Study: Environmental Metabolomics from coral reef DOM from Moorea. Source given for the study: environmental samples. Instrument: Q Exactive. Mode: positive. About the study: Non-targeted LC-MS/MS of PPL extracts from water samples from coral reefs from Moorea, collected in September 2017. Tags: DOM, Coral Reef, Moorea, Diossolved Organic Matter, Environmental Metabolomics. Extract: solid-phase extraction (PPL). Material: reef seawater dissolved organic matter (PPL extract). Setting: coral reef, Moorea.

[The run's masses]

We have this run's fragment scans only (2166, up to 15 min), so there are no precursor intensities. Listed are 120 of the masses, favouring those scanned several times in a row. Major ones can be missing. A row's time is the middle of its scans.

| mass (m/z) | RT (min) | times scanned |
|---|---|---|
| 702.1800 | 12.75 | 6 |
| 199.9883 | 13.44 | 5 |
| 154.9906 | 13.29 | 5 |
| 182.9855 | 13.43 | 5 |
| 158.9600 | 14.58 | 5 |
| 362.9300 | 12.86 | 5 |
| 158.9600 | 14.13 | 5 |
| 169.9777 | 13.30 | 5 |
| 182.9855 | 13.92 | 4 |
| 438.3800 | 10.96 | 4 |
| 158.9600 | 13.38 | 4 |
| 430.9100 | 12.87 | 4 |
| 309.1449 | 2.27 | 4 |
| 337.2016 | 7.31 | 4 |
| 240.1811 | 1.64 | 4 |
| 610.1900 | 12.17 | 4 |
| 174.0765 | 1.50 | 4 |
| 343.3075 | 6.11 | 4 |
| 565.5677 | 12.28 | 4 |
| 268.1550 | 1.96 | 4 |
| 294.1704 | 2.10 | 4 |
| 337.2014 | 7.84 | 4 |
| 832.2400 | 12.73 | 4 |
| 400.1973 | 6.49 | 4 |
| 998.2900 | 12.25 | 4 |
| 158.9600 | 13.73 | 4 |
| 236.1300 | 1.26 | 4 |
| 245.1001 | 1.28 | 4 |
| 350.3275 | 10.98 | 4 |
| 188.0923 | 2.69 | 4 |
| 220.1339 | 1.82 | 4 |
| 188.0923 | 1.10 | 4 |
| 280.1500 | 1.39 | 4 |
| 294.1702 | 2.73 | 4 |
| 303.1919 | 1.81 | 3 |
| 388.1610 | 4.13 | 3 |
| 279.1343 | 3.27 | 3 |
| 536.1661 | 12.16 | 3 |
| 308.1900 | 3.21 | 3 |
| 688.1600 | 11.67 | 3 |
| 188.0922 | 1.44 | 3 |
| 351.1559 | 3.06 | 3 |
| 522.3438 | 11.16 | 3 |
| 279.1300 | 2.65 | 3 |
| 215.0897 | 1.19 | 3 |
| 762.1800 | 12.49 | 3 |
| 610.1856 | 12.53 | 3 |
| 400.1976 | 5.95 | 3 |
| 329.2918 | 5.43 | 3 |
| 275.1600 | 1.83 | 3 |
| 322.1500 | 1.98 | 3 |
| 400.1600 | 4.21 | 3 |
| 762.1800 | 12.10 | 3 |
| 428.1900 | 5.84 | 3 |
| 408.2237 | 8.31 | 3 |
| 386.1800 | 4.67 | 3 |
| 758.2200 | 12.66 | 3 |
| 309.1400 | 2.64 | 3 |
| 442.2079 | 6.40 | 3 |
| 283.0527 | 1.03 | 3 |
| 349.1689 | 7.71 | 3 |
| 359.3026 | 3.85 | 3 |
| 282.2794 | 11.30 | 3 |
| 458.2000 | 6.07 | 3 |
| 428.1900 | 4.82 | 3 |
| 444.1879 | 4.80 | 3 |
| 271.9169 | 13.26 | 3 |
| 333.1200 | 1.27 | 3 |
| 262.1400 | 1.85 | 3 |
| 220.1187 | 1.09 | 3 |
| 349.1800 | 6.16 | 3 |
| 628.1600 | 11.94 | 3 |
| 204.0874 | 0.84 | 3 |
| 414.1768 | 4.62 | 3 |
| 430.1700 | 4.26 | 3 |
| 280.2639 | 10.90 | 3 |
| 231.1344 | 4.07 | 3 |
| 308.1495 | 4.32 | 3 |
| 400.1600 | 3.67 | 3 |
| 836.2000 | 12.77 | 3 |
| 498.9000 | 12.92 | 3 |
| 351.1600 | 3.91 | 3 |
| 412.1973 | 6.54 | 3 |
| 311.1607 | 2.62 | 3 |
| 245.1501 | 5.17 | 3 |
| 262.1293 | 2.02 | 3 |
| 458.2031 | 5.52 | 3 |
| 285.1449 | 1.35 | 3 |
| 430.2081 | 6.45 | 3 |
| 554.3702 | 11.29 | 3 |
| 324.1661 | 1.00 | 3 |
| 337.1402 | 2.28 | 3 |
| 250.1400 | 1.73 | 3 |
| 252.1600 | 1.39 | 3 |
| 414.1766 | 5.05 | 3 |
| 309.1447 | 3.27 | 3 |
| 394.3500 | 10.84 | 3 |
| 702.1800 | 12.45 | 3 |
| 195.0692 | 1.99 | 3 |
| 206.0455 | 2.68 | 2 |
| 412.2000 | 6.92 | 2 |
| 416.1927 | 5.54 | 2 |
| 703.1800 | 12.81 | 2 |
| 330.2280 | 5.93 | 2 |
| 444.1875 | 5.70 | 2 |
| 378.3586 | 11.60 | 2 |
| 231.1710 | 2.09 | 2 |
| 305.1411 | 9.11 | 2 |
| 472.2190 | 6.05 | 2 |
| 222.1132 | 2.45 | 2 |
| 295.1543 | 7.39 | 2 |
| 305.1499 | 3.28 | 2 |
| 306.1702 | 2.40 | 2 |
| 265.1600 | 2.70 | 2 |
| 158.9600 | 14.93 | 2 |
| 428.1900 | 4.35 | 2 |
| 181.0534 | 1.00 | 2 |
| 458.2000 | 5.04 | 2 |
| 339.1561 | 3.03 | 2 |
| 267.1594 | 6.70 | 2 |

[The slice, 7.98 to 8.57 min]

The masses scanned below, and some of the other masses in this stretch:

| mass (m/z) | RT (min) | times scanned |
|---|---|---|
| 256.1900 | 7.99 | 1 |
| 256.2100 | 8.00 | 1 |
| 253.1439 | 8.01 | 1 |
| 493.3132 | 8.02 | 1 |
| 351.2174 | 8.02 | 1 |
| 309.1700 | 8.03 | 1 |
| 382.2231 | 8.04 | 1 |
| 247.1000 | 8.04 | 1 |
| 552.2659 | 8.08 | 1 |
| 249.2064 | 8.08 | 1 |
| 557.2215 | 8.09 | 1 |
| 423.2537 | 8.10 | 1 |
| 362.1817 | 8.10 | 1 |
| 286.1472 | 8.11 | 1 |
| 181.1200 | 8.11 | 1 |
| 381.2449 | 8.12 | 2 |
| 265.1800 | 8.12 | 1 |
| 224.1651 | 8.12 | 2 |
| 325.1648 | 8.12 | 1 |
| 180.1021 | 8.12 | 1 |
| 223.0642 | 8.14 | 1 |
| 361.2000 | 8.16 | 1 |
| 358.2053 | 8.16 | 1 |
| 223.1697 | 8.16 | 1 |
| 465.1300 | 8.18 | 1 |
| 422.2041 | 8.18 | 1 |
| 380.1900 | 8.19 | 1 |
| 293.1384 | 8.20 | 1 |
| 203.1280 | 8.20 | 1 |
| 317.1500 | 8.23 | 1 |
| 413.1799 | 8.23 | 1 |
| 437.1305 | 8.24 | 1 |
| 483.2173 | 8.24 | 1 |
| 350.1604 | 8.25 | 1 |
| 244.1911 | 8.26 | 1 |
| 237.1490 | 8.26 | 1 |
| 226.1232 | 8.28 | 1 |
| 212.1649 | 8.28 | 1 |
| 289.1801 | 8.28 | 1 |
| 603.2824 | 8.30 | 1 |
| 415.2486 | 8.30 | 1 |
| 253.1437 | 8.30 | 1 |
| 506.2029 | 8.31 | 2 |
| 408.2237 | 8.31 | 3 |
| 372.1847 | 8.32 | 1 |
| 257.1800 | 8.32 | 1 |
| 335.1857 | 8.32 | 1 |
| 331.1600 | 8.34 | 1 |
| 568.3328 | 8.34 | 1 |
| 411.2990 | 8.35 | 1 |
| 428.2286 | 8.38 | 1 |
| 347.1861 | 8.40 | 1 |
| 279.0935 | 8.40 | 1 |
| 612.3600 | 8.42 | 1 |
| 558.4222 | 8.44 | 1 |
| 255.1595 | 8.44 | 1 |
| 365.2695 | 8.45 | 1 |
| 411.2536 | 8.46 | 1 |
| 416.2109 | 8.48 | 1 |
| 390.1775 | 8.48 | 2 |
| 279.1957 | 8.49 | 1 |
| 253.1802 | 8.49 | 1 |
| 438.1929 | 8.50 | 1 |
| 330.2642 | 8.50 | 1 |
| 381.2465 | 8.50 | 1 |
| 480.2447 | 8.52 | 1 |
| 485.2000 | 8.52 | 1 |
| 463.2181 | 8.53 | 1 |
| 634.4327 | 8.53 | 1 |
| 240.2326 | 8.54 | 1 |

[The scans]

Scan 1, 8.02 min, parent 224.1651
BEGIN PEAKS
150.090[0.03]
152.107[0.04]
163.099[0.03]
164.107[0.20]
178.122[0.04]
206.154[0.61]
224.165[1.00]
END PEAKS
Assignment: Ion formula C13H22NO2+; adduct and structure open. Confidence 1.00.
Annotated peaks: 224.165 C13H22NO2+ precursor; 206.154 C13H20NO+ (H2O lost); 178.122 C11H16NO+ (C2H6O lost); 164.107 C10H14NO+ (C3H8O lost); 152.107 C9H14NO+ (C4H8O lost)

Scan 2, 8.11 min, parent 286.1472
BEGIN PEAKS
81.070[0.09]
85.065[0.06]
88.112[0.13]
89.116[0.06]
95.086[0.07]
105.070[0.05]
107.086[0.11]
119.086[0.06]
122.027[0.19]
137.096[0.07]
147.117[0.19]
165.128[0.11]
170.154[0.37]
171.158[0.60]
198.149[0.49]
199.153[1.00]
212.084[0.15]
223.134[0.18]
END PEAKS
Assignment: Fragments with one fitting formula: 170.154 C10H20NO+, 165.128 C11H17O+, 147.117 C11H15+, 137.096 C9H13O+, 119.086 C9H11+, 107.086 C8H11+, 105.070 C8H9+, 95.086 C7H11+, 88.112 C5H14N+, 85.065 C5H9O+, 81.070 C6H9+.

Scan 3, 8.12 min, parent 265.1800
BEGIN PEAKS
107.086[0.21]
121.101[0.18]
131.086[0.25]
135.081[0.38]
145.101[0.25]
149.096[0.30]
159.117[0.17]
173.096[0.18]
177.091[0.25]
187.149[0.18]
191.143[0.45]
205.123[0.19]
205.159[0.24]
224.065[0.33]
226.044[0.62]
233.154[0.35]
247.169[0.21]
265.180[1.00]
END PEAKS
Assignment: C16H25O3+; most likely C16H24O3 as [M+H]+. No structure assigned. Confidence 0.71.
Annotated peaks: 265.180 C16H25O3+ precursor; 247.169 C16H23O2+ (H2O lost); 233.154 C15H21O2+ (CH4O lost); 205.159 C14H21O+ (C2H4O2 lost); 205.123 C13H17O2+ (C3H8O lost); 191.143 C13H19O+ (C3H6O2 lost); 187.149 C14H19+ (C2H6O3 lost); 177.091 C11H13O2+ (C5H12O lost); 159.117 C12H15+ (C4H10O3 lost); 149.096 C10H13O+ (C6H12O2 lost); 145.101 C11H13+ (C5H12O3 lost); 135.081 C9H11O+ (C7H14O2 lost); 131.086 C10H11+ (C6H14O3 lost); 121.101 C9H13+ (C7H12O3 lost); 107.086 C8H11+ (C8H14O3 lost)

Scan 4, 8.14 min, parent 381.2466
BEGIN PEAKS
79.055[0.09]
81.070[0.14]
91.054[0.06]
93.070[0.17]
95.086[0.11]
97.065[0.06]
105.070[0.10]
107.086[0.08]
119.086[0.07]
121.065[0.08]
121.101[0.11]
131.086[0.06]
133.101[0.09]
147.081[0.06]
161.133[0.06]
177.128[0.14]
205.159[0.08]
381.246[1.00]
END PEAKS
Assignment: Formula candidates: C22H37O3S+, score 0.55. Assuming C22H37O3S+: peaks explained: 205.159 C14H21O+, 177.128 C12H17O+, 161.133 C12H17+, 147.081 C10H11O+, 133.101 C10H13+, 131.086 C10H11+, 121.101 C9H13+, 121.065 C8H9O+, 119.086 C9H11+, 107.086 C8H11+, 105.070 C8H9+, 97.065 C6H9O+, 95.086 C7H11+, 93.070 C7H9+, 91.054 C7H7+, 81.070 C6H9+, 79.055 C6H7+.

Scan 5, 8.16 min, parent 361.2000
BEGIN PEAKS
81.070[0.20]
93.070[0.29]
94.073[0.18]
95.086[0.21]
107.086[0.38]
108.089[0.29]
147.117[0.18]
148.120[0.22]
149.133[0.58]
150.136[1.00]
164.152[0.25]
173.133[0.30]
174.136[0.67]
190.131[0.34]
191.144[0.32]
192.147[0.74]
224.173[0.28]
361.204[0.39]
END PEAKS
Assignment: Fragments with one fitting formula: 173.133 C13H17+, 149.133 C11H17+, 147.117 C11H15+, 107.086 C8H11+, 95.086 C7H11+, 93.070 C7H9+, 81.070 C6H9+.

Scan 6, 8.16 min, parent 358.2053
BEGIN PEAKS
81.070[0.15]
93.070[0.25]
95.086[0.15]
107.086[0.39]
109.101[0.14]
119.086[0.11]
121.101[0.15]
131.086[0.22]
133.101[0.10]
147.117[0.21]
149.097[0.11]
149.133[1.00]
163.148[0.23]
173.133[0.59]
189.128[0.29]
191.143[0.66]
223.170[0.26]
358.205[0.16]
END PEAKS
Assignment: Tentative composition C18H32NO4S+. Confidence 0.72.
Annotated peaks: 358.205 C18H32NO4S+ precursor; 223.170 C14H23O2+ (C4H9NO2S lost); 191.143 C13H19O+ (C5H13NO3S lost); 189.128 C13H17O+; 173.133 C13H17+; 163.148 C12H19+ (C6H13NO4S lost); 149.133 C11H17+; 149.097 C10H13O+; 147.117 C11H15+; 133.101 C10H13+; 131.086 C10H11+; 121.101 C9H13+; 119.086 C9H11+; 109.101 C8H13+; 107.086 C8H11+; 95.086 C7H11+; 93.070 C7H9+; 81.070 C6H9+

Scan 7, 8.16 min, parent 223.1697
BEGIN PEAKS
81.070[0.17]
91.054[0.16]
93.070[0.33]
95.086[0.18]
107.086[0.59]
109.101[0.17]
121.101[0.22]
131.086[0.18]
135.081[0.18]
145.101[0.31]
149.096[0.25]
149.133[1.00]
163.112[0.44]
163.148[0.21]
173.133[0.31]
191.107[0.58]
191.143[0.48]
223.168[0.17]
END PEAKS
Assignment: Ion formula C14H23O2+; adduct and structure open. Confidence 1.00.
Annotated peaks: 223.168 C14H23O2+ precursor; 191.143 C13H19O+ (CH4O lost); 173.133 C13H17+; 163.148 C12H19+ (C2H4O2 lost); 163.112 C11H15O+ (C3H8O lost); 149.133 C11H17+ (C3H6O2 lost); 149.096 C10H13O+ (C4H10O lost); 145.101 C11H13+; 135.081 C9H11O+ (C5H12O lost); 121.101 C9H13+ (C5H10O2 lost); 109.101 C8H13+ (C6H10O2 lost); 107.086 C8H11+ (C6H12O2 lost); 95.086 C7H11+ (C7H12O2 lost); 93.070 C7H9+ (C7H14O2 lost); 91.054 C7H7+ (C7H16O2 lost); 81.070 C6H9+ (C8H14O2 lost)

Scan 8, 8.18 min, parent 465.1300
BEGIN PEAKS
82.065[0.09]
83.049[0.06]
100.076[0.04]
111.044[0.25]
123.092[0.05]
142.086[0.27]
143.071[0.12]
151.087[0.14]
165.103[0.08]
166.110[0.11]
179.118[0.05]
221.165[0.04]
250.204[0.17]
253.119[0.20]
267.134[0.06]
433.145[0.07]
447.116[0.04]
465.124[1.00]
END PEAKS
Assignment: Formula candidates: C24H21N2O8+, score 0.75; C19H26N2NaO8S+, score 0.11. If right, neutral C24H20N2O8, [M+H]+. Assuming C24H21N2O8+: peaks explained: 165.103 C9H13N2O+, 151.087 C8H11N2O+, 143.071 C7H11O3+, 142.086 C7H12NO2+, 123.092 C7H11N2+, 111.044 C6H7O2+, 100.076 C5H10NO+, 83.049 C5H7O+, 82.065 C5H8N+.

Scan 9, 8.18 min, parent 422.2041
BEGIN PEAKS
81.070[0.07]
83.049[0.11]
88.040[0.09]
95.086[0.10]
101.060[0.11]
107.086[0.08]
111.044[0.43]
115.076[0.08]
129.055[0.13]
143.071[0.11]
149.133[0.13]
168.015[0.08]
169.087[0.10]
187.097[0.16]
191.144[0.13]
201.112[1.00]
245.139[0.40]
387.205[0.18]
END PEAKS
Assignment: Fragments with one fitting formula: 169.087 C9H13O3+, 149.133 C11H17+, 143.071 C7H11O3+, 129.055 C6H9O3+, 115.076 C6H11O2+, 111.044 C6H7O2+, 107.086 C8H11+, 101.060 C5H9O2+, 95.086 C7H11+, 88.040 C3H6NO2+, 83.049 C5H7O+, 81.070 C6H9+. Formula candidates: C18H32NO10+, score 0.13.

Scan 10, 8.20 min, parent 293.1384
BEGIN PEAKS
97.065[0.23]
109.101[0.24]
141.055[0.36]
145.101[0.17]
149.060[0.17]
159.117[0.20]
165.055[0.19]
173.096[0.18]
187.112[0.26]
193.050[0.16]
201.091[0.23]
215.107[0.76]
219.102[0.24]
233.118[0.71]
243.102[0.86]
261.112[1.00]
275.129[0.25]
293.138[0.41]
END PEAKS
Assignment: Ion formula C16H21O5+; adduct and structure open. Confidence 1.00.
Annotated peaks: 293.138 C16H21O5+ precursor; 275.129 C16H19O4+ (H2O lost); 261.112 C15H17O4+ (CH4O lost); 243.102 C15H15O3+; 233.118 C14H17O3+ (C2H4O2 lost); 219.102 C13H15O3+ (C3H6O2 lost); 215.107 C14H15O2+ (C2H6O3 lost); 201.091 C13H13O2+ (C3H8O3 lost); 193.050 C10H9O4+ (C6H12O lost); 187.112 C13H15O+ (C3H6O4 lost); 173.096 C12H13O+ (C4H8O4 lost); 165.055 C9H9O3+ (C7H12O2 lost); 159.117 C12H15+ (C4H6O5 lost); 149.060 C9H9O2+ (C7H12O3 lost); 145.101 C11H13+ (C5H8O5 lost); 141.055 C7H9O3+ (C9H12O2 lost); 109.101 C8H13+ (C8H8O5 lost); 97.065 C6H9O+ (C10H12O4 lost)

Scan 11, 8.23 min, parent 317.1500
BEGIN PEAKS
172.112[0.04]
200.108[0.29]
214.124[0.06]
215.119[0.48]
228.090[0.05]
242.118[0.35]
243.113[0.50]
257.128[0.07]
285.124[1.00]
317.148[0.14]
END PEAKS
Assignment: C17H21N2O4+; most likely C17H20N2O4 as [M+H]+. No structure assigned. Confidence 0.85.
Annotated peaks: 317.148 C17H21N2O4+ precursor; 285.124 C16H17N2O3+ (CH4O lost); 257.128 C15H17N2O2+ (C2H4O2 lost); 243.113 C14H15N2O2+ (C3H6O2 lost); 242.118 C15H16NO2+ (C2H5NO2 lost); 215.119 C13H15N2O+ (C4H6O3 lost); 214.124 C14H16NO+ (C3H5NO3 lost); 200.108 C13H14NO+ (C4H7NO3 lost); 172.112 C12H14N+ (C5H7NO4 lost)

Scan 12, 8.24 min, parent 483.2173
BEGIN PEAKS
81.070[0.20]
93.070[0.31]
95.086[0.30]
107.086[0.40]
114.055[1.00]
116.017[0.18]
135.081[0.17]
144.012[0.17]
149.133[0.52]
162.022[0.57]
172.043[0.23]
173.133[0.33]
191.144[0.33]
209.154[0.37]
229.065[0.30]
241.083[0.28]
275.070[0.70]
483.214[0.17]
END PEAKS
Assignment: Formula candidates: C23H35N2O7S+, score 0.80. If right, neutral C23H34N2O7S, [M+H]+. Assuming C23H35N2O7S+: assigned ions: 275.070 C10H15N2O5S+, 241.083 C10H13N2O5+, 209.154 C13H21O2+, 191.144 C13H19O+, 173.133 C13H17+, 172.043 C7H10NO2S+, 162.022 C5H8NO3S+, 149.133 C11H17+, 144.012 C5H6NO2S+, 135.081 C9H11O+, 116.017 C4H6NOS+, 114.055 C5H8NO2+, 107.086 C8H11+, 95.086 C7H11+, 93.070 C7H9+, 81.070 C6H9+.

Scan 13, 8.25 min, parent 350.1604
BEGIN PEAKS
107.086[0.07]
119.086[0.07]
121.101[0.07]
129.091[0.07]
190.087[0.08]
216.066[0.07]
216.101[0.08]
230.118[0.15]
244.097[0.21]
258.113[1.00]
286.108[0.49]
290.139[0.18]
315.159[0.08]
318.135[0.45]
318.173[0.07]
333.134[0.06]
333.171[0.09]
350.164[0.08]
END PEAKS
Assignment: [M+H]+ of C18H23NO6; best candidate, uncertain: dimethyl 4-cyano-4-(3,4-dimethoxyphenyl)heptanedioate, COC(=O)CCC(C#N)(CCC(=O)OC)c1ccc(OC)c(OC)c1. Confidence 0.64.
Candidates for C18H23NO6 [M+H]+, with the chance of each: dimethyl 4-cyano-4-(3,4-dimethoxyphenyl)heptanedioate, COC(=O)CCC(C#N)(CCC(=O)OC)c1ccc(OC)c(OC)c1 (64%); dimethyl 4-cyano-4-(2,4-dimethoxyphenyl)heptanedioate, COC(=O)CCC(C#N)(CCC(=O)OC)c1ccc(OC)cc1OC (3%); something else (33%)
Annotated peaks: 350.164 C18H24NO6+ precursor; 333.134 C18H21O6+ (NH3 lost); 318.135 C17H20NO5+ (CH4O lost); 290.139 C16H20NO4+ (C2H4O2 lost); 286.108 C16H16NO4+; 258.113 C15H16NO3+ (C3H8O3 lost); 244.097 C14H14NO3+ (C4H10O3 lost); 230.118 C14H16NO2+ (C4H8O4 lost); 216.101 C13H14NO2+ (C5H10O4 lost); 216.066 C12H10NO3+ (C6H14O3 lost); 190.087 C11H12NO2+ (C7H12O4 lost); 129.091 C7H13O2+; 121.101 C9H13+; 119.086 C9H11+; 107.086 C8H11+

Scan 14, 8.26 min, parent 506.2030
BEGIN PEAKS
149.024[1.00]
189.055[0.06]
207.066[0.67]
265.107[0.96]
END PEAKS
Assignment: C25H32NO10+; most likely C25H28O10 as [M+NH4]+. No structure assigned. Confidence 0.96. Likely class: Carboxylic acids and derivatives.
Candidates for C25H28O10 [M+NH4]+, with the chance of each: CC(O)COC(=O)c1ccc(C(=O)OCC(C)OC(=O)c2ccc(C(=O)OCC(C)O)cc2)cc1 (6%); CC(O)COC(=O)c1ccccc1C(=O)OCC(C)OC(=O)c1ccccc1C(=O)OCC(C)O (in silico) (4%); something else (90%)
Annotated peaks: 265.107 C14H17O5+; 207.066 C11H11O4+; 189.055 C11H9O3+; 149.024 C8H5O3+

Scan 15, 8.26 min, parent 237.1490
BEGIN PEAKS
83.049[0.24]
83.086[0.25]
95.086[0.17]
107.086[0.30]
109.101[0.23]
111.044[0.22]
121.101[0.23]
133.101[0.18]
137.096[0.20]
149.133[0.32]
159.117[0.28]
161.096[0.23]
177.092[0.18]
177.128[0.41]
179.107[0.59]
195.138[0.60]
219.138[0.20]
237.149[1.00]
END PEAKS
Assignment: C14H21O3+; most likely C14H20O3 as [M+H]+. No structure assigned. Confidence 0.78.
Annotated peaks: 237.149 C14H21O3+ precursor; 219.138 C14H19O2+ (H2O lost); 195.138 C12H19O2+ (C2H2O lost); 179.107 C11H15O2+ (C3H6O lost); 177.128 C12H17O+ (C2H4O2 lost); 177.092 C11H13O2+ (C3H8O lost); 161.096 C11H13O+ (C3H8O2 lost); 159.117 C12H15+ (C2H6O3 lost); 149.133 C11H17+ (C3H4O3 lost); 137.096 C9H13O+ (C5H8O2 lost); 133.101 C10H13+ (C4H8O3 lost); 121.101 C9H13+ (C5H8O3 lost); 111.044 C6H7O2+ (C8H14O lost); 109.101 C8H13+ (C6H8O3 lost); 107.086 C8H11+ (C6H10O3 lost); 95.086 C7H11+ (C7H10O3 lost); 83.086 C6H11+ (C8H10O3 lost); 83.049 C5H7O+ (C9H14O2 lost)

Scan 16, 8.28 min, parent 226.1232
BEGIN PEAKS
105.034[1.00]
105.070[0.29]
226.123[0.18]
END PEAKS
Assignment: Ion formula C15H16NO+; adduct and structure open. Confidence 1.00. Likely class: Benzene and substituted derivatives.
Annotated peaks: 226.123 C15H16NO+ precursor; 105.070 C8H9+ (C7H7NO lost); 105.034 C7H5O+ (C8H11N lost)

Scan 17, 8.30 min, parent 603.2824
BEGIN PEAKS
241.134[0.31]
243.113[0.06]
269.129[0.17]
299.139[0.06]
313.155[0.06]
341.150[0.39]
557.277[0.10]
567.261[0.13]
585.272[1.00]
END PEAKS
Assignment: C33H39N4O7+; most likely C33H38N4O7 as [M+H]+. No structure assigned. Confidence 0.97. Likely class: Tetrapyrroles and derivatives.
Annotated peaks: 585.272 C33H37N4O6+ (H2O lost); 567.261 C33H35N4O5+ (2 H2O lost); 557.277 C32H37N4O5+ (CH2O2 lost); 341.150 C19H21N2O4+; 313.155 C18H21N2O3+; 299.139 C17H19N2O3+; 269.129 C16H17N2O2+; 243.113 C14H15N2O2+; 241.134 C15H17N2O+

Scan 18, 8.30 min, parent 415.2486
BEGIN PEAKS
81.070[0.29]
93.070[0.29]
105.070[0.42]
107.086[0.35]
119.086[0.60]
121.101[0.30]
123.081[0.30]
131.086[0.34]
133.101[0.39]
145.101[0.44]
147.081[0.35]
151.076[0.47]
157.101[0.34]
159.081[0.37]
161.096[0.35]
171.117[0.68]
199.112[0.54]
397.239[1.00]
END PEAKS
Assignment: Ion formula C25H35O5+; adduct and structure open. Confidence 1.00.
Annotated peaks: 397.239 C25H33O4+ (H2O lost); 199.112 C14H15O+; 171.117 C13H15+; 161.096 C11H13O+; 159.081 C11H11O+; 157.101 C12H13+; 151.076 C9H11O2+; 147.081 C10H11O+; 145.101 C11H13+; 133.101 C10H13+; 131.086 C10H11+; 123.081 C8H11O+; 121.101 C9H13+; 119.086 C9H11+; 107.086 C8H11+; 105.070 C8H9+; 93.070 C7H9+; 81.070 C6H9+

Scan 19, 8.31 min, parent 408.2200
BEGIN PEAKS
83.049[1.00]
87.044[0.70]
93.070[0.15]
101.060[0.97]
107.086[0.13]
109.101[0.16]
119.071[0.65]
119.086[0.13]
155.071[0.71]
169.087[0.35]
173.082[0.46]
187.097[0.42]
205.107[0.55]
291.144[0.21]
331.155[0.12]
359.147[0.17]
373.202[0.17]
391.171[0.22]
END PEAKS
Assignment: Fragments with one fitting formula: 173.082 C8H13O4+, 169.087 C9H13O3+, 155.071 C8H11O3+, 119.086 C9H11+, 119.071 C5H11O3+, 109.101 C8H13+, 107.086 C8H11+, 101.060 C5H9O2+, 93.070 C7H9+, 87.044 C4H7O2+, 83.049 C5H7O+.

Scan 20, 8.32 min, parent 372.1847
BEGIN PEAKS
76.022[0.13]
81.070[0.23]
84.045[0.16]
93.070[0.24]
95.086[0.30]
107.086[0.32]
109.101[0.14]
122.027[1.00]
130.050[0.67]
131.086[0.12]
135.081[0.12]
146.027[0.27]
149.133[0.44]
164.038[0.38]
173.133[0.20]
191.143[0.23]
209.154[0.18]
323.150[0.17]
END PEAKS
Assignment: C18H30NO5S+; most likely C18H29NO5S as [M+H]+. No structure assigned. Confidence 0.76. Likely class: Carboxylic acids and derivatives.
Annotated peaks: 209.154 C13H21O2+ (C5H9NO3S lost); 191.143 C13H19O+ (C5H11NO4S lost); 173.133 C13H17+ (C5H13NO5S lost); 164.038 C5H10NO3S+; 149.133 C11H17+; 146.027 C5H8NO2S+; 135.081 C9H11O+; 131.086 C10H11+; 130.050 C5H8NO3+; 122.027 C3H8NO2S+; 109.101 C8H13+; 107.086 C8H11+; 95.086 C7H11+; 93.070 C7H9+; 84.045 C4H6NO+; 81.070 C6H9+; 76.022 C2H6NS+

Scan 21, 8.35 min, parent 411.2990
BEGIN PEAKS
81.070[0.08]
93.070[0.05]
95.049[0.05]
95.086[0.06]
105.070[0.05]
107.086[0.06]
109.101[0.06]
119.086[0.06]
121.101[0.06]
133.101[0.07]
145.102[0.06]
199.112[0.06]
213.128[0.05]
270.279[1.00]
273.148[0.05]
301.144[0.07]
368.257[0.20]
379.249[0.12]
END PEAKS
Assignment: C19H44N2O5P+; most likely C19H43N2O5P as [M+H]+. No structure assigned. Confidence 0.80.
Candidates for C19H43N2O5P [M+H]+, with the chance of each: CCCCCCCCCCCCCCOCC(N)COP(=O)(O)OCCN (in silico) (16%); something else (84%)
Annotated peaks: 368.257 C17H39NO5P+ (C2H5N lost); 270.279 C17H36NO+ (C2H8NO4P lost); 213.128 C15H17O+; 199.112 C14H15O+; 145.102 C11H13+; 133.101 C10H13+; 121.101 C9H13+; 119.086 C9H11+; 109.101 C8H13+; 107.086 C8H11+; 105.070 C8H9+; 95.086 C7H11+; 95.049 C6H7O+; 93.070 C7H9+; 81.070 C6H9+

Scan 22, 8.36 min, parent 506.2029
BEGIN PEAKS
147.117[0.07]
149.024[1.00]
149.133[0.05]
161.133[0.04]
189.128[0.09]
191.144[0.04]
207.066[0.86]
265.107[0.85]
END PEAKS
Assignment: C25H32NO10+; most likely C25H28O10 as [M+NH4]+. No structure assigned. Confidence 0.93. Likely class: Carboxylic acids and derivatives.
Candidates for C25H28O10 [M+NH4]+, with the chance of each: CC(O)COC(=O)c1ccc(C(=O)OCC(C)OC(=O)c2ccc(C(=O)OCC(C)O)cc2)cc1 (6%); CC(O)COC(=O)c1ccccc1C(=O)OCC(C)OC(=O)c1ccccc1C(=O)OCC(C)O (in silico) (4%); something else (90%)
Annotated peaks: 265.107 C14H17O5+; 207.066 C11H11O4+; 191.144 C13H19O+; 189.128 C13H17O+; 161.133 C12H17+; 149.133 C11H17+; 149.024 C8H5O3+; 147.117 C11H15+

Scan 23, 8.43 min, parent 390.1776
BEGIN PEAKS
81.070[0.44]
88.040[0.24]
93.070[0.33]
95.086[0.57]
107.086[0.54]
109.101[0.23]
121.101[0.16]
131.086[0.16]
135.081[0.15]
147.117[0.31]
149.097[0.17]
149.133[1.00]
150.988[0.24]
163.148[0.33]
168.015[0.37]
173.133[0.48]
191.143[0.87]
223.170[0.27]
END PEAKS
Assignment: C18H32NO4S2+; most likely C18H31NO4S2 as [M+H]+. No structure assigned. Confidence 0.84.
Annotated peaks: 223.170 C14H23O2+ (C4H9NO2S2 lost); 191.143 C13H19O+ (C5H13NO3S2 lost); 173.133 C13H17+; 168.015 C4H10NO2S2+; 163.148 C12H19+; 150.988 C4H7O2S2+; 149.133 C11H17+; 149.097 C10H13O+; 147.117 C11H15+; 135.081 C9H11O+; 131.086 C10H11+; 121.101 C9H13+; 109.101 C8H13+; 107.086 C8H11+; 95.086 C7H11+; 93.070 C7H9+; 88.040 C3H6NO2+; 81.070 C6H9+

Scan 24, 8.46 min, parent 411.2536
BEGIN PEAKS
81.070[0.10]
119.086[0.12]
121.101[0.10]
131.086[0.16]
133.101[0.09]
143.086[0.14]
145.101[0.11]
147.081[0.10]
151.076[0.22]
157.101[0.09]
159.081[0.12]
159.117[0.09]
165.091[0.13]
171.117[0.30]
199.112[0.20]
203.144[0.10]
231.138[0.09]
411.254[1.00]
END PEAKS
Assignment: Ion formula C26H35O4+; adduct and structure open. Confidence 1.00.
Annotated peaks: 411.254 C26H35O4+ precursor; 231.138 C15H19O2+ (C11H16O2 lost); 203.144 C14H19O+; 199.112 C14H15O+; 171.117 C13H15+; 165.091 C10H13O2+; 159.117 C12H15+; 159.081 C11H11O+; 157.101 C12H13+; 151.076 C9H11O2+; 147.081 C10H11O+; 145.101 C11H13+; 143.086 C11H11+; 133.101 C10H13+; 131.086 C10H11+; 121.101 C9H13+; 119.086 C9H11+; 81.070 C6H9+

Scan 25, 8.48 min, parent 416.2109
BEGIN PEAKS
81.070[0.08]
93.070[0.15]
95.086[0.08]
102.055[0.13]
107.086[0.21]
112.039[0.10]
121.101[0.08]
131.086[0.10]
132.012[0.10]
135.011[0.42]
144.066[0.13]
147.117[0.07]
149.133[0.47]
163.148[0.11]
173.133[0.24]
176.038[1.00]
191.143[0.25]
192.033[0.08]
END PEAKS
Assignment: Tentative composition C20H34NO6S+. Confidence 0.76.
Annotated peaks: 192.033 C6H10NO4S+; 191.143 C13H19O+; 176.038 C6H10NO3S+; 173.133 C13H17+; 163.148 C12H19+; 149.133 C11H17+; 147.117 C11H15+; 144.066 C6H10NO3+; 135.011 C4H7O3S+; 132.012 C4H6NO2S+; 131.086 C10H11+; 121.101 C9H13+; 112.039 C5H6NO2+; 107.086 C8H11+; 102.055 C4H8NO2+; 95.086 C7H11+; 93.070 C7H9+; 81.070 C6H9+

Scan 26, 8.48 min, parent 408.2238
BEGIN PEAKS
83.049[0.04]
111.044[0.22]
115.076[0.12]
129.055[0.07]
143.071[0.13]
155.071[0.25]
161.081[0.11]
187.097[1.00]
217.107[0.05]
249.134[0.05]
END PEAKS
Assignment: C18H34NO9+; most likely C18H30O9 as [M+NH4]+. No structure assigned. Confidence 0.99. Likely class: Carboxylic acids and derivatives.
Candidates for C18H30O9 [M+NH4]+, with the chance of each: COC(=O)CCCCC(=O)OCCOCCOC(=O)CCCCC(=O)OC (in silico) (16%); CCCC(C(=O)OC)C(=O)OCCOCCOC(=O)C(CCC)C(=O)OC (5%); COC(=O)C(C(=O)OCCOCCOC(=O)C(C(=O)OC)C(C)C)C(C)C (5%); something else (74%)
Annotated peaks: 249.134 C11H21O6+ (C7H13NO3 lost); 217.107 C10H17O5+ (C8H17NO4 lost); 187.097 C9H15O4+; 161.081 C7H13O4+; 155.071 C8H11O3+; 143.071 C7H11O3+; 129.055 C6H9O3+; 115.076 C6H11O2+; 111.044 C6H7O2+; 83.049 C5H7O+

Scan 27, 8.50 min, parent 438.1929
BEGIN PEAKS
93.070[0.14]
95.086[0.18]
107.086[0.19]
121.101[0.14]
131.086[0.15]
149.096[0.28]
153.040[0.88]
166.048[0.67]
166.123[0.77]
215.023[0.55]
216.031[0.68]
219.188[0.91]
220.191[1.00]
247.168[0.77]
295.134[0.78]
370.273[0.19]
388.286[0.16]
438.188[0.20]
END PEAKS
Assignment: Tentative composition C20H33NNaO6S+. Another ion of the same compound would help confirm this. Confidence 0.75.
Annotated peaks: 438.188 C20H33NNaO6S+ precursor; 295.134 C14H24NaO3S+ (C6H9NO3 lost); 247.168 C14H24NaO2+ (C6H9NO4S lost); 220.191 C11H26NO3+; 216.031 C6H11NNaO4S+; 166.123 C10H16NO+; 166.048 C6H9NNaO3+; 153.040 C4H9O6+; 149.096 C10H13O+; 131.086 C10H11+; 121.101 C9H13+; 107.086 C8H11+; 95.086 C7H11+; 93.070 C7H9+

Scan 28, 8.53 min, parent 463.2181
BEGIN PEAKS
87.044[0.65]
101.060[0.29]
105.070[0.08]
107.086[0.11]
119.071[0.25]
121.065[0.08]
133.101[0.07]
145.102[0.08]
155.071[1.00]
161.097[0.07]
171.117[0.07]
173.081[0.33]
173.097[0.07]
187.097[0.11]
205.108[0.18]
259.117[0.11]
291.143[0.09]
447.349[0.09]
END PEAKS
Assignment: Ion formula C21H35O11+; adduct and structure open. Confidence 0.99. Likely class: Carboxylic acids and derivatives.
Annotated peaks: 259.117 C12H19O6+; 205.108 C9H17O5+; 187.097 C9H15O4+; 173.097 C12H13O+; 173.081 C8H13O4+; 171.117 C13H15+; 161.097 C11H13O+; 155.071 C8H11O3+; 145.102 C11H13+; 133.101 C10H13+; 121.065 C8H9O+; 119.071 C5H11O3+; 107.086 C8H11+; 105.070 C8H9+; 101.060 C5H9O2+; 87.044 C4H7O2+

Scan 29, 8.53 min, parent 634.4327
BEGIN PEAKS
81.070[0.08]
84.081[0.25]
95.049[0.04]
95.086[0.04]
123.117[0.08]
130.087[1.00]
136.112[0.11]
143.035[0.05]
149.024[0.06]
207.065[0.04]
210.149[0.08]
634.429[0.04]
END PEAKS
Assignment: Ion formula C36H60NO8+; adduct and structure open. Confidence 0.98.
Annotated peaks: 634.429 C36H60NO8+ precursor; 210.149 C12H20NO2+; 207.065 C11H11O4+; 149.024 C8H5O3+; 143.035 C6H7O4+; 136.112 C9H14N+; 130.087 C6H12NO2+; 123.117 C9H15+; 95.086 C7H11+; 95.049 C6H7O+; 84.081 C5H10N+; 81.070 C6H9+

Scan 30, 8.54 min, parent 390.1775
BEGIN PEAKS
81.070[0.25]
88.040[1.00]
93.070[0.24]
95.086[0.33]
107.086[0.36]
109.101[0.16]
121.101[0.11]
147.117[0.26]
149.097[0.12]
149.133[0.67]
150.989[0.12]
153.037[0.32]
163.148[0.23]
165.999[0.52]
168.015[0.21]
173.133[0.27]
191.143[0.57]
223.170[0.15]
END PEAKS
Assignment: C18H32NO4S2+; most likely C18H31NO4S2 as [M+H]+. No structure assigned. Confidence 0.84.
Annotated peaks: 223.170 C14H23O2+ (C4H9NO2S2 lost); 191.143 C13H19O+ (C5H13NO3S2 lost); 173.133 C13H17+; 168.015 C4H10NO2S2+; 165.999 C4H8NO2S2+; 163.148 C12H19+; 153.037 C8H9OS+; 150.989 C4H7O2S2+; 149.133 C11H17+; 149.097 C10H13O+; 147.117 C11H15+; 121.101 C9H13+; 109.101 C8H13+; 107.086 C8H11+; 95.086 C7H11+; 93.070 C7H9+; 88.040 C3H6NO2+; 81.070 C6H9+

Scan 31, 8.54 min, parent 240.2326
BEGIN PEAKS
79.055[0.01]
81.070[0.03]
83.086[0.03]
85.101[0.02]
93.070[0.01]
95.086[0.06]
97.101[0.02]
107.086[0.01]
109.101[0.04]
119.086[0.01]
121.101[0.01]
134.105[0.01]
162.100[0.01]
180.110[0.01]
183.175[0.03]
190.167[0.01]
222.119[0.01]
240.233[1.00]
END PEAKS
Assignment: Ion formula C15H30NO+; adduct and structure open. Confidence 1.00.
Annotated peaks: 240.233 C15H30NO+ precursor; 183.175 C12H23O+ (C3H7N lost); 121.101 C9H13+; 119.086 C9H11+; 109.101 C8H13+ (C7H17NO lost); 107.086 C8H11+; 97.101 C7H13+ (C8H17NO lost); 95.086 C7H11+ (C8H19NO lost); 93.070 C7H9+; 85.101 C6H13+ (C9H17NO lost); 83.086 C6H11+ (C9H19NO lost); 81.070 C6H9+ (C9H21NO lost); 79.055 C6H7+

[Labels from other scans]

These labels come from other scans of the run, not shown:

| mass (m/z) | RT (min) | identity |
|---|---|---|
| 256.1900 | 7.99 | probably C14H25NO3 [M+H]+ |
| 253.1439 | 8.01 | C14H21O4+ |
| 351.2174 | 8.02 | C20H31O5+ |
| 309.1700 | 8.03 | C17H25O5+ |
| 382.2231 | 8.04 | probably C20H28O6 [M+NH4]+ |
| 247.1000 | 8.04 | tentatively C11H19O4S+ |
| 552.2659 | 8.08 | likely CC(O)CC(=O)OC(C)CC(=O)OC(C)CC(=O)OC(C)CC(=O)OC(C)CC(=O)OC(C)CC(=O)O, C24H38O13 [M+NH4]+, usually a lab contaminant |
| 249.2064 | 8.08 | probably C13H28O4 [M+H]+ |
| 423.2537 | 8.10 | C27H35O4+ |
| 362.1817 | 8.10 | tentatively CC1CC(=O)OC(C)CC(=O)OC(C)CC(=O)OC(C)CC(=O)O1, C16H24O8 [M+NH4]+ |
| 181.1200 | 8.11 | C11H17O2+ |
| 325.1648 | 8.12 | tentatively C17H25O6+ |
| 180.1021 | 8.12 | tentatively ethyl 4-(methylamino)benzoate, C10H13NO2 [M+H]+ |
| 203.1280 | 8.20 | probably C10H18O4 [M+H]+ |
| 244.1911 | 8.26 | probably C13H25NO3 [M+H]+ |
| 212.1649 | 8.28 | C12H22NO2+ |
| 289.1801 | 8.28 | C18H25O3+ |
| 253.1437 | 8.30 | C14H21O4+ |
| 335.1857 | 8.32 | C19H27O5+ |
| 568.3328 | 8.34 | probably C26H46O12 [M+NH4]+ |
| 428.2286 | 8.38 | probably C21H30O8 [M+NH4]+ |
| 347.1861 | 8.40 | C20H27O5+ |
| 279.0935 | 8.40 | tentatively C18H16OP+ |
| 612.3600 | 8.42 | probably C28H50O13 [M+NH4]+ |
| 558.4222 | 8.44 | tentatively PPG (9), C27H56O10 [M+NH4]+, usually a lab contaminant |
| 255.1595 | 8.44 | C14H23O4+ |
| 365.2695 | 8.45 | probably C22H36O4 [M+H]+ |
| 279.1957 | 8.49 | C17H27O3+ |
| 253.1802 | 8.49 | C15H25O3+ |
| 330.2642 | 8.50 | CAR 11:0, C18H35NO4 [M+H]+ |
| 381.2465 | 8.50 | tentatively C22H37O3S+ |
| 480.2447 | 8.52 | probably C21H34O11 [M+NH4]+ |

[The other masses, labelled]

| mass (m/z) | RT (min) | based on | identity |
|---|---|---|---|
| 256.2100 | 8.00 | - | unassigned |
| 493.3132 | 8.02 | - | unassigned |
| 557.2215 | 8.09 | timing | probably [M+Na]+ of the molecule that gives 552.2659 (C24H38O13), usually a lab contaminant |
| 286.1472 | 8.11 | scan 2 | unassigned |
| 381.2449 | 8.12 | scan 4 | unassigned |
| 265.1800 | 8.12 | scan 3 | probably C16H24O3 [M+H]+ |
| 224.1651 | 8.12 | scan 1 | C13H22NO2+ |
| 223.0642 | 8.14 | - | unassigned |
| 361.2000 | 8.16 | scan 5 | unassigned |
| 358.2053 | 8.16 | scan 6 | tentatively C18H32NO4S+ |
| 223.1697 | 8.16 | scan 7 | C14H23O2+ |
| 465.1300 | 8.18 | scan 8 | unassigned |
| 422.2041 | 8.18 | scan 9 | unassigned |
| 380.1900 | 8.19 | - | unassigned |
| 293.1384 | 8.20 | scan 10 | C16H21O5+ |
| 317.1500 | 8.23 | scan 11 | probably C17H20N2O4 [M+H]+ |
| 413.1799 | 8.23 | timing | probably [M+Na]+ of the molecule that gives 408.2237 (C18H30O9) |
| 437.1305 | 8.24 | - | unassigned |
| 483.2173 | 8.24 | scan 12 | unassigned |
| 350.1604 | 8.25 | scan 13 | tentatively dimethyl 4-cyano-4-(3,4-dimethoxyphenyl)heptanedioate, C18H23NO6 [M+H]+ |
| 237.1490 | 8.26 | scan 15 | probably C14H20O3 [M+H]+ |
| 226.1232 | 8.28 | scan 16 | C15H16NO+ |
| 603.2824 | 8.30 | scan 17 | probably C33H38N4O7 [M+H]+ |
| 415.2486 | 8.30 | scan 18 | C25H35O5+ |
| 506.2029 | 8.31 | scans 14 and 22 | probably C25H28O10 [M+NH4]+ |
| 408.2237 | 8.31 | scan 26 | probably C18H30O9 [M+NH4]+ |
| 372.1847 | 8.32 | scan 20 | probably C18H29NO5S [M+H]+ |
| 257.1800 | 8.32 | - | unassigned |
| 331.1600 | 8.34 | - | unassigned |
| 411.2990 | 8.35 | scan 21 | probably C19H43N2O5P [M+H]+ |
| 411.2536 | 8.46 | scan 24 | C26H35O4+ |
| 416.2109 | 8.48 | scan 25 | tentatively C20H34NO6S+ |
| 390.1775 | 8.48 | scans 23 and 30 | probably C18H31NO4S2 [M+H]+ |
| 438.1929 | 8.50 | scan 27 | tentatively C20H33NNaO6S+ |
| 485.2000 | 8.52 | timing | probably [M+Na]+ of the molecule that gives 480.2447 (C21H34O11) |
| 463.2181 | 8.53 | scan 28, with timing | probably [M+H]+ of the molecule that gives 480.2447 (C21H34O11) |
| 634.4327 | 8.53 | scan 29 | C36H60NO8+ |
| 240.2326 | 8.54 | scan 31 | C15H30NO+ |

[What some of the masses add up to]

- At 8.08 min, 2 masses probably come from one molecule, likely CC(O)CC(=O)OC(C)CC(=O)OC(C)CC(=O)OC(C)CC(=O)OC(C)CC(=O)OC(C)CC(=O)O (C24H38O13), usually a lab contaminant: 552.2659 [M+NH4]+ and 557.2215 [M+Na]+.
- At 8.31 min, 2 masses probably come from one molecule, C18H30O9: 408.2237 [M+NH4]+ and 413.1799 [M+Na]+.
- At 8.52 min, 3 masses probably come from one molecule, C21H34O11: 480.2447 [M+NH4]+, 463.2181 [M+H]+ and 485.2000 [M+Na]+.